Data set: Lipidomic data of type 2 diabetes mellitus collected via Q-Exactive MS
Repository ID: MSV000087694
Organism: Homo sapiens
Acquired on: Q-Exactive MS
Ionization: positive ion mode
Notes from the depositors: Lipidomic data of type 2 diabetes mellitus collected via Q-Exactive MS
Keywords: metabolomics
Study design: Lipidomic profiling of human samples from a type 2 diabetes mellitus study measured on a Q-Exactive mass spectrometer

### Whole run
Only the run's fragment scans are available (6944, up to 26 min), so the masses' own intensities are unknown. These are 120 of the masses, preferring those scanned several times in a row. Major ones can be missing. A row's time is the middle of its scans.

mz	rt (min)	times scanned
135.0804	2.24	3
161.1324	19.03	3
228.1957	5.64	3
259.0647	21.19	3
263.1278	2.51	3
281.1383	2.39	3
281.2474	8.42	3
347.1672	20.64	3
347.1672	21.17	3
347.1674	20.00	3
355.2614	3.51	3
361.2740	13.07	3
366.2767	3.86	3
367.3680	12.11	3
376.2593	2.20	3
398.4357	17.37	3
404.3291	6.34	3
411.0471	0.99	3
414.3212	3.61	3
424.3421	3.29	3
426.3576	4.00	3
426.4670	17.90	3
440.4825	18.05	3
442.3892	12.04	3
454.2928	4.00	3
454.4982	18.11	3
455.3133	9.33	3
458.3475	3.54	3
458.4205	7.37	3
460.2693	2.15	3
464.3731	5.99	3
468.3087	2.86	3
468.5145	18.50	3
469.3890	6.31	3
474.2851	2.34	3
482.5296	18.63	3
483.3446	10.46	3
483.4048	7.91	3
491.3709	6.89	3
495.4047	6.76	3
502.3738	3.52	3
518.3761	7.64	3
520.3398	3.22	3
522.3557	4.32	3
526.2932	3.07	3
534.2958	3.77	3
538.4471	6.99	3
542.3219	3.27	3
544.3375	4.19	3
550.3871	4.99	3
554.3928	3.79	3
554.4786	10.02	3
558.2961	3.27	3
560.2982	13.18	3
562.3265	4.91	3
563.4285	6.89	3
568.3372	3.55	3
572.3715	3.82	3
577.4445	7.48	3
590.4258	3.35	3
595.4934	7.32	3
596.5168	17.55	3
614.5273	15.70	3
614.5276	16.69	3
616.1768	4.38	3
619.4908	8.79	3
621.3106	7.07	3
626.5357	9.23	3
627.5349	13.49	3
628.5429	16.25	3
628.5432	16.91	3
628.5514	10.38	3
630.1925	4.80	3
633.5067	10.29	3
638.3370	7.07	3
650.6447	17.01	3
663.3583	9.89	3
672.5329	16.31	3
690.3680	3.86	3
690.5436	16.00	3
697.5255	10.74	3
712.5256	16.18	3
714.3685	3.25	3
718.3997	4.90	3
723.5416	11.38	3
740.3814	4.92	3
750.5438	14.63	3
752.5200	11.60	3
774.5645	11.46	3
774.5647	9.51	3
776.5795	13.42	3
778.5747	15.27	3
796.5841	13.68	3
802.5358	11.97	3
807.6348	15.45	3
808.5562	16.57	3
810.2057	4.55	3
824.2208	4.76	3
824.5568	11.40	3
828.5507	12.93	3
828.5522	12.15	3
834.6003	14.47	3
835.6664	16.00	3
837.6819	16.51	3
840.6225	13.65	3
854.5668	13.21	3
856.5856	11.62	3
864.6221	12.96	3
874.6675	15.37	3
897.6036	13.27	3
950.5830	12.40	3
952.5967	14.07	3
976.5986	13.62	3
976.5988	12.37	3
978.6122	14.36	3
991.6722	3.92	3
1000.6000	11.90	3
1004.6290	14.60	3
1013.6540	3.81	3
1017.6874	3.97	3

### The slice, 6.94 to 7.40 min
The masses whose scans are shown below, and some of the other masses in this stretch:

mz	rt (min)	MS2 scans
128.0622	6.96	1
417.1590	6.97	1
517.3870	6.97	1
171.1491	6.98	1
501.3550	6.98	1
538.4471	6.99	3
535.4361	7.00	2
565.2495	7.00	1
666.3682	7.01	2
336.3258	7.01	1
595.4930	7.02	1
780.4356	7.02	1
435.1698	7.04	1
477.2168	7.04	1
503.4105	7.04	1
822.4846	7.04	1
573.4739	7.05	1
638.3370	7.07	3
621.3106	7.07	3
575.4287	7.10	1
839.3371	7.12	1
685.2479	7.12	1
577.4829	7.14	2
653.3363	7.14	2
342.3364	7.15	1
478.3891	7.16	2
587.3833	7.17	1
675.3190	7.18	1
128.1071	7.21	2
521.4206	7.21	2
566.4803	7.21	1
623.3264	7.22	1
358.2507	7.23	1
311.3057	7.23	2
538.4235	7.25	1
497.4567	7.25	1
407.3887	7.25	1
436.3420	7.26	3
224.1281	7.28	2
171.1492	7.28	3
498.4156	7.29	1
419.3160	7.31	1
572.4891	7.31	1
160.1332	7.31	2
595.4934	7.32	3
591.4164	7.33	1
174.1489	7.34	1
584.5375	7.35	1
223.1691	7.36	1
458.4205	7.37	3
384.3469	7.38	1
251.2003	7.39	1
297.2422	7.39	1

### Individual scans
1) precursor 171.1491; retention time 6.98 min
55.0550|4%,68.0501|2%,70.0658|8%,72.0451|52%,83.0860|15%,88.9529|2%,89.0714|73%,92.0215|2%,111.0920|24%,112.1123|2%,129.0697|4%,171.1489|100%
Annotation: C9H19N2O+; most likely C9H18N2O as [M+H]+. No structure assigned. Confidence 0.92.
Assigned peaks:
- 171.1489 = C9H19N2O+ (precursor)
- 111.0920 = C6H11N2+ (C3H8O lost)
- 89.0714 = C3H9N2O+ (C6H10 lost)
- 83.0860 = C6H11+ (C3H8N2O lost)
- 72.0451 = C3H6NO+ (C6H13N lost)
- 70.0658 = C4H8N+ (C5H11NO lost)
- 55.0550 = C4H7+ (C5H12N2O lost)
Candidates for C9H18N2O [M+H]+, with the chance of each:
- 3-Cyclohexyl-1,1-dimethylurea, CN(C)C(=O)NC1CCCCC1 28%
- not listed 72%

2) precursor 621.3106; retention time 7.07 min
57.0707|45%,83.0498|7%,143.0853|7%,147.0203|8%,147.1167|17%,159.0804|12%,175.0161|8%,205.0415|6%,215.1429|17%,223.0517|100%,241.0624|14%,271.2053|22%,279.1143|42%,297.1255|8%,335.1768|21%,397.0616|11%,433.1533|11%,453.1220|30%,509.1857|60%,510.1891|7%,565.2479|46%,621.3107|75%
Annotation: C33H51O7P2+; most likely C33H50O7P2 as [M+H]+. No structure assigned. Confidence 0.98. Likely class: Benzene and substituted derivatives.
Assigned peaks:
- 621.3107 = C33H51O7P2+ (precursor)
- 509.1857 = C25H35O7P2+ (C8H16 lost)
- 397.0616 = C17H19O7P2+
- 335.1768 = C12H33O6P2+
- 297.1255 = C15H22O4P+
- 241.0624 = C11H14O4P+
- 223.0517 = C11H12O3P+
- 215.1429 = C15H19O+
- 175.0161 = C6H8O4P+
- 159.0804 = C11H11O+
- 147.1167 = C11H15+
- 147.0203 = C5H8O3P+
- 143.0853 = C11H11+
- 83.0498 = C5H7O+
- 57.0707 = C4H9+

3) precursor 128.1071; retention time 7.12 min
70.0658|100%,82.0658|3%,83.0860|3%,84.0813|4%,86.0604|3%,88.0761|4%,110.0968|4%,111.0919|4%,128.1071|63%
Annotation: Composition C7H14NO+; not identified further. Confidence 0.99.
Assigned peaks:
- 128.1071 = C7H14NO+ (precursor)
- 88.0761 = C4H10NO+ (C3H4 lost)
- 84.0813 = C5H10N+ (C2H4O lost)
- 70.0658 = C4H8N+ (C3H6O lost)

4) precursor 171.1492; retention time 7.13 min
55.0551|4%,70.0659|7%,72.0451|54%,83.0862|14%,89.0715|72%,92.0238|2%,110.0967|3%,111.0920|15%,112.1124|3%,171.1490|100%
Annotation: C9H19N2O+; most likely C9H18N2O as [M+H]+. No structure assigned. Confidence 0.92.
Assigned peaks:
- 171.1490 = C9H19N2O+ (precursor)
- 112.1124 = C7H14N+ (C2H5NO lost)
- 111.0920 = C6H11N2+ (C3H8O lost)
- 89.0715 = C3H9N2O+ (C6H10 lost)
- 83.0862 = C6H11+ (C3H8N2O lost)
- 72.0451 = C3H6NO+ (C6H13N lost)
- 70.0659 = C4H8N+ (C5H11NO lost)
- 55.0551 = C4H7+ (C5H12N2O lost)
Candidates for C9H18N2O [M+H]+, with the chance of each:
- 3-Cyclohexyl-1,1-dimethylurea, CN(C)C(=O)NC1CCCCC1 28%
- not listed 72%

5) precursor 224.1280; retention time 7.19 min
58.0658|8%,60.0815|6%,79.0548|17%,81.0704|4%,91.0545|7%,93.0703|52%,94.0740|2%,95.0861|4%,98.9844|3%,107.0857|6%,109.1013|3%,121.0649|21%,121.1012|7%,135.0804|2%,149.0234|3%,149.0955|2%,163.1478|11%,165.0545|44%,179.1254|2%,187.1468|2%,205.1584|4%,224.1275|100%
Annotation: Composition C12H18NO3+; not identified further. Confidence 1.00.
Assigned peaks:
- 224.1275 = C12H18NO3+ (precursor)
- 165.0545 = C9H9O3+ (C3H9N lost)
- 135.0804 = C9H11O+ (C3H7NO2 lost)
- 121.1012 = C9H13+ (C3H5NO3 lost)
- 121.0649 = C8H9O+ (C4H9NO2 lost)
- 109.1013 = C8H13+ (C4H5NO3 lost)
- 107.0857 = C8H11+ (C4H7NO3 lost)
- 95.0861 = C7H11+ (C5H7NO3 lost)
- 93.0703 = C7H9+ (C5H9NO3 lost)
- 91.0545 = C7H7+ (C5H11NO3 lost)
- 81.0704 = C6H9+ (C6H9NO3 lost)
- 79.0548 = C6H7+ (C6H11NO3 lost)
- 60.0815 = C3H10N+ (C9H8O3 lost)
- 58.0658 = C3H8N+ (C9H10O3 lost)
Candidates for C12H18NO3 [M]+, with the chance of each:
- tyrosine betaine, C[N+](C)(C)C(Cc1ccc(O)cc1)C(=O)O 10%
- C[N+](C)(C)CC(OC(=O)O)c1ccccc1 (in silico) 5%
- not listed 85%

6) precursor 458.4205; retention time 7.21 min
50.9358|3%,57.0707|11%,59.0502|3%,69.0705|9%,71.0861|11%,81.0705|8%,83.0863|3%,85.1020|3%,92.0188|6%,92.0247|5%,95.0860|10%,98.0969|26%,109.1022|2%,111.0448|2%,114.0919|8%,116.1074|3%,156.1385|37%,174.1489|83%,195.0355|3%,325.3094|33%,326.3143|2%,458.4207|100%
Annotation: Composition C27H56NO4+; not identified further. Confidence 0.98. Likely class: Fatty Acyls.
Assigned peaks:
- 458.4207 = C27H56NO4+ (precursor)
- 174.1489 = C9H20NO2+
- 156.1385 = C9H18NO+
- 116.1074 = C6H14NO+
- 114.0919 = C6H12NO+
- 98.0969 = C6H12N+
- 95.0860 = C7H11+
- 81.0705 = C6H9+
- 71.0861 = C5H11+
- 69.0705 = C5H9+
- 57.0707 = C4H9+

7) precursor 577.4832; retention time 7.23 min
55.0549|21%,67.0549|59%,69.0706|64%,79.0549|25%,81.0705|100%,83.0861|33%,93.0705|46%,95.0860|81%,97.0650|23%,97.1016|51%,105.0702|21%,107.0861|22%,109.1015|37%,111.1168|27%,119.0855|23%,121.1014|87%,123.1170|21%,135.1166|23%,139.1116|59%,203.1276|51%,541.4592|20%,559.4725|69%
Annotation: Composition C36H65O5+; not identified further. Confidence 0.94. Likely class: Fatty Acyls.
Assigned peaks:
- 559.4725 = C36H63O4+ (H2O lost)
- 203.1276 = C10H19O4+
- 139.1116 = C9H15O+
- 135.1166 = C10H15+
- 123.1170 = C9H15+
- 121.1014 = C9H13+
- 119.0855 = C9H11+
- 111.1168 = C8H15+
- 109.1015 = C8H13+
- 107.0861 = C8H11+
- 105.0702 = C8H9+
- 97.1016 = C7H13+
- 97.0650 = C6H9O+
- 95.0860 = C7H11+
- 93.0705 = C7H9+
- 83.0861 = C6H11+
- 81.0705 = C6H9+
- 79.0549 = C6H7+
- 69.0706 = C5H9+
- 67.0549 = C5H7+
- 55.0549 = C4H7+

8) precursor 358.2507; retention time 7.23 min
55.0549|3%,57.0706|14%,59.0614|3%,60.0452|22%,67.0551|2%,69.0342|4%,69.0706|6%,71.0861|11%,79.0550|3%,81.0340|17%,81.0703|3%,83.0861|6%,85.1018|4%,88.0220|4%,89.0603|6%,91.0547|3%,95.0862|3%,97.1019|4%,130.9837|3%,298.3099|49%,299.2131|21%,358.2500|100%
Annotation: Low-mass fragments fit 97.1019 C7H13+, 95.0862 C7H11+, 91.0547 C7H7+, 89.0603 C4H9O2+, 85.1018 C6H13+, 83.0861 C6H11+, 81.0703 C6H9+, 81.0340 C5H5O+, 79.0550 C6H7+, 71.0861 C5H11+, 69.0706 C5H9+, 69.0342 C4H5O+, 57.0706 C4H9+, 55.0549 C4H7+. Formula: undetermined. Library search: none.

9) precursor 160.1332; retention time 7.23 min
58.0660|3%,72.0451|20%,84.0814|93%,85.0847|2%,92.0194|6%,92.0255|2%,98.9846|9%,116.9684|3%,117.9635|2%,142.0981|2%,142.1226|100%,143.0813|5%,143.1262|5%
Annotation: Composition C8H18NO2+; not identified further. Confidence 1.00.
Assigned peaks:
- 142.1226 = C8H16NO+ (H2O lost)
- 84.0814 = C5H10N+ (C3H8O2 lost)
- 72.0451 = C3H6NO+ (C5H12O lost)

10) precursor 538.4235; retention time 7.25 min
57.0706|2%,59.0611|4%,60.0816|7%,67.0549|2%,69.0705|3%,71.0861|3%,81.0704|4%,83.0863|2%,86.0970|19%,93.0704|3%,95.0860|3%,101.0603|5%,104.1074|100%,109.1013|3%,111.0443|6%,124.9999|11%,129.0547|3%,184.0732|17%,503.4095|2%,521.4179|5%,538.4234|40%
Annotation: C28H61NO6P+; most likely C28H60NO6P as [M+H]+. No structure assigned. Confidence 0.86. Likely class: Glycerophospholipids.
Assigned peaks:
- 538.4234 = C28H61NO6P+ (precursor)
- 184.0732 = C5H15NO4P+
- 124.9999 = C2H6O4P+
- 111.0443 = C6H7O2+
- 104.1074 = C5H14NO+
- 101.0603 = C5H9O2+
- 86.0970 = C5H12N+
- 81.0704 = C6H9+
- 60.0816 = C3H10N+

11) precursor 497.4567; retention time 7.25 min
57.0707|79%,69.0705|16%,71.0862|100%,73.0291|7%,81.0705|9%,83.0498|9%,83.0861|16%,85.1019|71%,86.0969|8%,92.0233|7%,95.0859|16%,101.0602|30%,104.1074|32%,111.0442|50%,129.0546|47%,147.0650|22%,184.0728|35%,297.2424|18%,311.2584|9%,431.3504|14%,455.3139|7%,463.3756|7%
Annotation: Low-mass fragments fit 129.0546 C6H9O3+, 111.0442 C6H7O2+, 104.1074 C5H14NO+, 101.0602 C5H9O2+, 95.0859 C7H11+, 86.0969 C5H12N+, 85.1019 C6H13+, 83.0861 C6H11+, 83.0498 C5H7O+, 81.0705 C6H9+, 73.0291 C3H5O2+, 71.0862 C5H11+, 69.0705 C5H9+. Formula: undetermined. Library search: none.

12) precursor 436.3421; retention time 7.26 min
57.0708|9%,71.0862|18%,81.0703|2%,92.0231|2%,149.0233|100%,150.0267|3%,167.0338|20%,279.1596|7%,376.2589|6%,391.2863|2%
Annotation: C26H46NO4+; most likely C26H42O4 as [M+NH4]+. No structure assigned. Confidence 0.90. Likely class: Benzene and substituted derivatives.
Assigned peaks:
- 279.1596 = C16H23O4+ (C10H23N lost)
- 167.0338 = C8H7O4+
- 149.0233 = C8H5O3+
- 71.0862 = C5H11+
- 57.0708 = C4H9+
Candidates for C26H42O4 [M+NH4]+, with the chance of each:
- Dinonyl phthalate, CCCCCCCCCOC(=O)c1ccccc1C(=O)OCCCCCCCCC 11%
- Octyl decyl phthalate, CCCCCCCCCCOC(=O)c1ccccc1C(=O)OCCCCCCCC 5%
- 1-O-heptyl 2-O-undecyl benzene-1,2-dicarboxylate, CCCCCCCCCCCOC(=O)c1ccccc1C(=O)OCCCCCCC 4%
- bis(2-ethylheptyl) benzene-1,2-dicarboxylate, CCCCCC(CC)COC(=O)c1ccccc1C(=O)OCC(CC)CCCCC 3%
- not listed 77%

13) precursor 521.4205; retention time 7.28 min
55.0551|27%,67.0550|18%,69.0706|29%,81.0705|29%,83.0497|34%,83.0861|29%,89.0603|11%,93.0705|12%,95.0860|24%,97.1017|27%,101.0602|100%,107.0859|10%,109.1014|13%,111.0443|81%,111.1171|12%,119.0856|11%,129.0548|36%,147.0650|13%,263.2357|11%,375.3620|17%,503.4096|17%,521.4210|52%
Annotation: Ion C32H57O5+; neutral C32H56O5, RDBE 5; structure open.
Assigned peaks:
- 521.4210 = C32H57O5+ (precursor)
- 503.4096 = C32H55O4+ (H2O lost)
- 147.0650 = C6H11O4+
- 129.0548 = C6H9O3+
- 119.0856 = C9H11+
- 111.1171 = C8H15+
- 111.0443 = C6H7O2+
- 109.1014 = C8H13+
- 107.0859 = C8H11+
- 101.0602 = C5H9O2+
- 97.1017 = C7H13+
- 95.0860 = C7H11+
- 93.0705 = C7H9+
- 83.0861 = C6H11+
- 83.0497 = C5H7O+
- 81.0705 = C6H9+
- 69.0706 = C5H9+
- 67.0550 = C5H7+
- 55.0551 = C4H7+

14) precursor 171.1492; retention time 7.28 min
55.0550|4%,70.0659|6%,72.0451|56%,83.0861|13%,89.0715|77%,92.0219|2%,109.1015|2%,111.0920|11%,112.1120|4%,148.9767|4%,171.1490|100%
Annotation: C9H19N2O+; most likely C9H18N2O as [M+H]+. No structure assigned. Confidence 0.92.
Assigned peaks:
- 171.1490 = C9H19N2O+ (precursor)
- 112.1120 = C7H14N+ (C2H5NO lost)
- 111.0920 = C6H11N2+ (C3H8O lost)
- 89.0715 = C3H9N2O+ (C6H10 lost)
- 83.0861 = C6H11+ (C3H8N2O lost)
- 72.0451 = C3H6NO+ (C6H13N lost)
- 70.0659 = C4H8N+ (C5H11NO lost)
- 55.0550 = C4H7+ (C5H12N2O lost)
Candidates for C9H18N2O [M+H]+, with the chance of each:
- 3-Cyclohexyl-1,1-dimethylurea, CN(C)C(=O)NC1CCCCC1 28%
- not listed 72%

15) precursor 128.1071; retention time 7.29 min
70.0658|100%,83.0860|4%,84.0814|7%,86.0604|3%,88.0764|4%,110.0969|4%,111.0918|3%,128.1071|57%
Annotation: Composition C7H14NO+; not identified further. Confidence 0.99.
Assigned peaks:
- 128.1071 = C7H14NO+ (precursor)
- 88.0764 = C4H10NO+ (C3H4 lost)
- 84.0814 = C5H10N+ (C2H4O lost)
- 70.0658 = C4H8N+ (C3H6O lost)

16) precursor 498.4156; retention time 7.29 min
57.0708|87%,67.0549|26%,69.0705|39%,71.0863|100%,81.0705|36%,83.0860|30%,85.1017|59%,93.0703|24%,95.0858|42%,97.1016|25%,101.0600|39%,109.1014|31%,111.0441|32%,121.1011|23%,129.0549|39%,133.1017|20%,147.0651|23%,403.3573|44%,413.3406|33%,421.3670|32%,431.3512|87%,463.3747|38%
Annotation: Low-mass fragments fit 133.1017 C10H13+, 129.0549 C6H9O3+, 121.1011 C9H13+, 111.0441 C6H7O2+, 109.1014 C8H13+, 101.0600 C5H9O2+, 97.1016 C7H13+, 95.0858 C7H11+, 93.0703 C7H9+, 85.1017 C6H13+, 83.0860 C6H11+, 81.0705 C6H9+, 71.0863 C5H11+, 69.0705 C5H9+, 67.0549 C5H7+. Formula: undetermined. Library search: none.

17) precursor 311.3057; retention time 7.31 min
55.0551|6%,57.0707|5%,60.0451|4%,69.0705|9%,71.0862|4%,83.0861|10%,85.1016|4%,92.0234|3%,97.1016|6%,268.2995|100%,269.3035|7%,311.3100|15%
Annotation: Composition C19H39N2O+; not identified further.

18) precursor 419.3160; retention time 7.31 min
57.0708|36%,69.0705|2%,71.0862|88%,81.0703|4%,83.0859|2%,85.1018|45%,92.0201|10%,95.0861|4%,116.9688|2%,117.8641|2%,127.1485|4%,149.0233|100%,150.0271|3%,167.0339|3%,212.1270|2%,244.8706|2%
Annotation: C26H43O4+; most likely C26H42O4 as [M+H]+. No structure assigned. Confidence 0.98. Likely class: Benzene and substituted derivatives.
Assigned peaks:
- 149.0233 = C8H5O3+
- 85.1018 = C6H13+
- 71.0862 = C5H11+
- 57.0708 = C4H9+

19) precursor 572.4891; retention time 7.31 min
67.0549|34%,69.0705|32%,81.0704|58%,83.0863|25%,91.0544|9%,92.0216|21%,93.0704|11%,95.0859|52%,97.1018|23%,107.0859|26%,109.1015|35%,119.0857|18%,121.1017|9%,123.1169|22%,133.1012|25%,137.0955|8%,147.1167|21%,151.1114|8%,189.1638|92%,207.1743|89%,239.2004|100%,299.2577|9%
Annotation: Tentative composition C33H66NO6+. This spectrum alone may not be enough to confirm it. Confidence 0.61.
Assigned peaks:
- 207.1743 = C14H23O+
- 189.1638 = C14H21+
- 151.1114 = C10H15O+
- 147.1167 = C11H15+
- 133.1012 = C10H13+
- 123.1169 = C9H15+
- 121.1017 = C9H13+
- 119.0857 = C9H11+
- 109.1015 = C8H13+
- 107.0859 = C8H11+
- 97.1018 = C7H13+
- 95.0859 = C7H11+
- 93.0704 = C7H9+
- 91.0544 = C7H7+
- 83.0863 = C6H11+
- 81.0704 = C6H9+
- 69.0705 = C5H9+
- 67.0549 = C5H7+

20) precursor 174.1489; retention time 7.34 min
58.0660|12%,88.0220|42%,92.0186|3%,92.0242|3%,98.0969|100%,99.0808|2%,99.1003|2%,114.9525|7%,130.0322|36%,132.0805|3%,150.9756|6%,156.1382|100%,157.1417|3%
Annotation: Composition C9H20NO2+; not identified further. Confidence 1.00.
Assigned peaks:
- 156.1382 = C9H18NO+ (H2O lost)
- 98.0969 = C6H12N+ (C3H8O2 lost)
- 58.0660 = C3H8N+ (C6H12O2 lost)

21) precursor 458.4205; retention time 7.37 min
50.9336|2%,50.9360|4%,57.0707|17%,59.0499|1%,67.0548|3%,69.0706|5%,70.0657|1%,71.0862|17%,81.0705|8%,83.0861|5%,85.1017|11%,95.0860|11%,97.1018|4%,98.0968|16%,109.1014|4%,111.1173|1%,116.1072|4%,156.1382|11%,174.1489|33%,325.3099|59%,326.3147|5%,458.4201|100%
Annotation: Composition C27H56NO4+; not identified further. Confidence 0.98. Likely class: Fatty Acyls.
Assigned peaks:
- 458.4201 = C27H56NO4+ (precursor)
- 174.1489 = C9H20NO2+
- 156.1382 = C9H18NO+
- 116.1072 = C6H14NO+
- 109.1014 = C8H13+
- 98.0968 = C6H12N+
- 97.1018 = C7H13+
- 95.0860 = C7H11+
- 85.1017 = C6H13+
- 83.0861 = C6H11+
- 81.0705 = C6H9+
- 71.0862 = C5H11+
- 69.0706 = C5H9+
- 67.0548 = C5H7+
- 57.0707 = C4H9+

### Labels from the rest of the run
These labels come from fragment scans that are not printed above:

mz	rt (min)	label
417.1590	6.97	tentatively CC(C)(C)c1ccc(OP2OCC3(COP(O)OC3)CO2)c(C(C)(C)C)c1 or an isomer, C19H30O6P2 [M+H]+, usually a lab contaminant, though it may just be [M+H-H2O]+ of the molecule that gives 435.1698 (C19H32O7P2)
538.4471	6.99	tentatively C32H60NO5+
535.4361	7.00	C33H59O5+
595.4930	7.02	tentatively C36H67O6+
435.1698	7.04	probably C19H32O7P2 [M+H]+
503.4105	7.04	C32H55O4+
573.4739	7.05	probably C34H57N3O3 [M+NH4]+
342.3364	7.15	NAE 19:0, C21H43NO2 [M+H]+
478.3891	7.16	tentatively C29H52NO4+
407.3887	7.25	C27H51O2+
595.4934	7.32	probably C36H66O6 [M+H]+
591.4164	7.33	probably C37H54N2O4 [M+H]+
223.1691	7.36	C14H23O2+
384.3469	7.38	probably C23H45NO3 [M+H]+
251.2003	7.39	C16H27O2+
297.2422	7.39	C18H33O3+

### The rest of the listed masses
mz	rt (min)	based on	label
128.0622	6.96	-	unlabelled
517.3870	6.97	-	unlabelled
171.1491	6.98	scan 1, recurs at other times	probably C9H18N2O [M+H]+ (perhaps background, or a peak's tail)
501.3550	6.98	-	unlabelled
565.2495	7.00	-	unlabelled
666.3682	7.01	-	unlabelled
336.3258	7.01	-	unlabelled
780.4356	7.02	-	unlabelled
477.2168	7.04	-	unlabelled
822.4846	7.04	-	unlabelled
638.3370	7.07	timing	probably [M+NH4]+ of the molecule that gives 621.3106 (C33H50O7P2)
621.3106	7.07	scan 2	probably C33H50O7P2 [M+H]+
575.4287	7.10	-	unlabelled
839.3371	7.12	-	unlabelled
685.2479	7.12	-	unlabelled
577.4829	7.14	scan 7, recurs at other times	C36H65O5+ (perhaps background, or a peak's tail)
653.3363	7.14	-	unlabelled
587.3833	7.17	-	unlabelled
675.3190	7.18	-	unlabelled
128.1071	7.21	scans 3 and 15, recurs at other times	C7H14NO+ (perhaps background, or a peak's tail)
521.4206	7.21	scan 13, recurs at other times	C32H57O5+ (perhaps background, or a peak's tail)
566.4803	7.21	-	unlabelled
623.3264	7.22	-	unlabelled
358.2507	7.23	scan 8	unlabelled
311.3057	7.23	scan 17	probably C19H39N2O+
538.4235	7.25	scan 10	probably C28H60NO6P [M+H]+
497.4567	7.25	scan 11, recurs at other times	unlabelled (perhaps background, or a peak's tail)
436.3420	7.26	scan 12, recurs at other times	probably C26H42O4 [M+NH4]+ (perhaps background, or a peak's tail)
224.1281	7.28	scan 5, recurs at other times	C12H18NO3+ (perhaps background, or a peak's tail)
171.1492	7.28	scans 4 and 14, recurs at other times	probably C9H18N2O [M+H]+ (perhaps background, or a peak's tail)
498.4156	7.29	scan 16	unlabelled
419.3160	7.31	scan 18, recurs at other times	probably C26H42O4 [M+H]+ (perhaps background, or a peak's tail)
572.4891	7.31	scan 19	tentatively C33H66NO6+
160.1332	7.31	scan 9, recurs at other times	C8H18NO2+ (perhaps background, or a peak's tail)
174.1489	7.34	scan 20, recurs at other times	C9H20NO2+ (perhaps background, or a peak's tail)
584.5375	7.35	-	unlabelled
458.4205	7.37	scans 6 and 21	C27H56NO4+

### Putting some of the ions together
- At 7.07 min, 2 masses probably come from one molecule, C33H50O7P2: 621.3106 [M+H]+ and 638.3370 [M+NH4]+.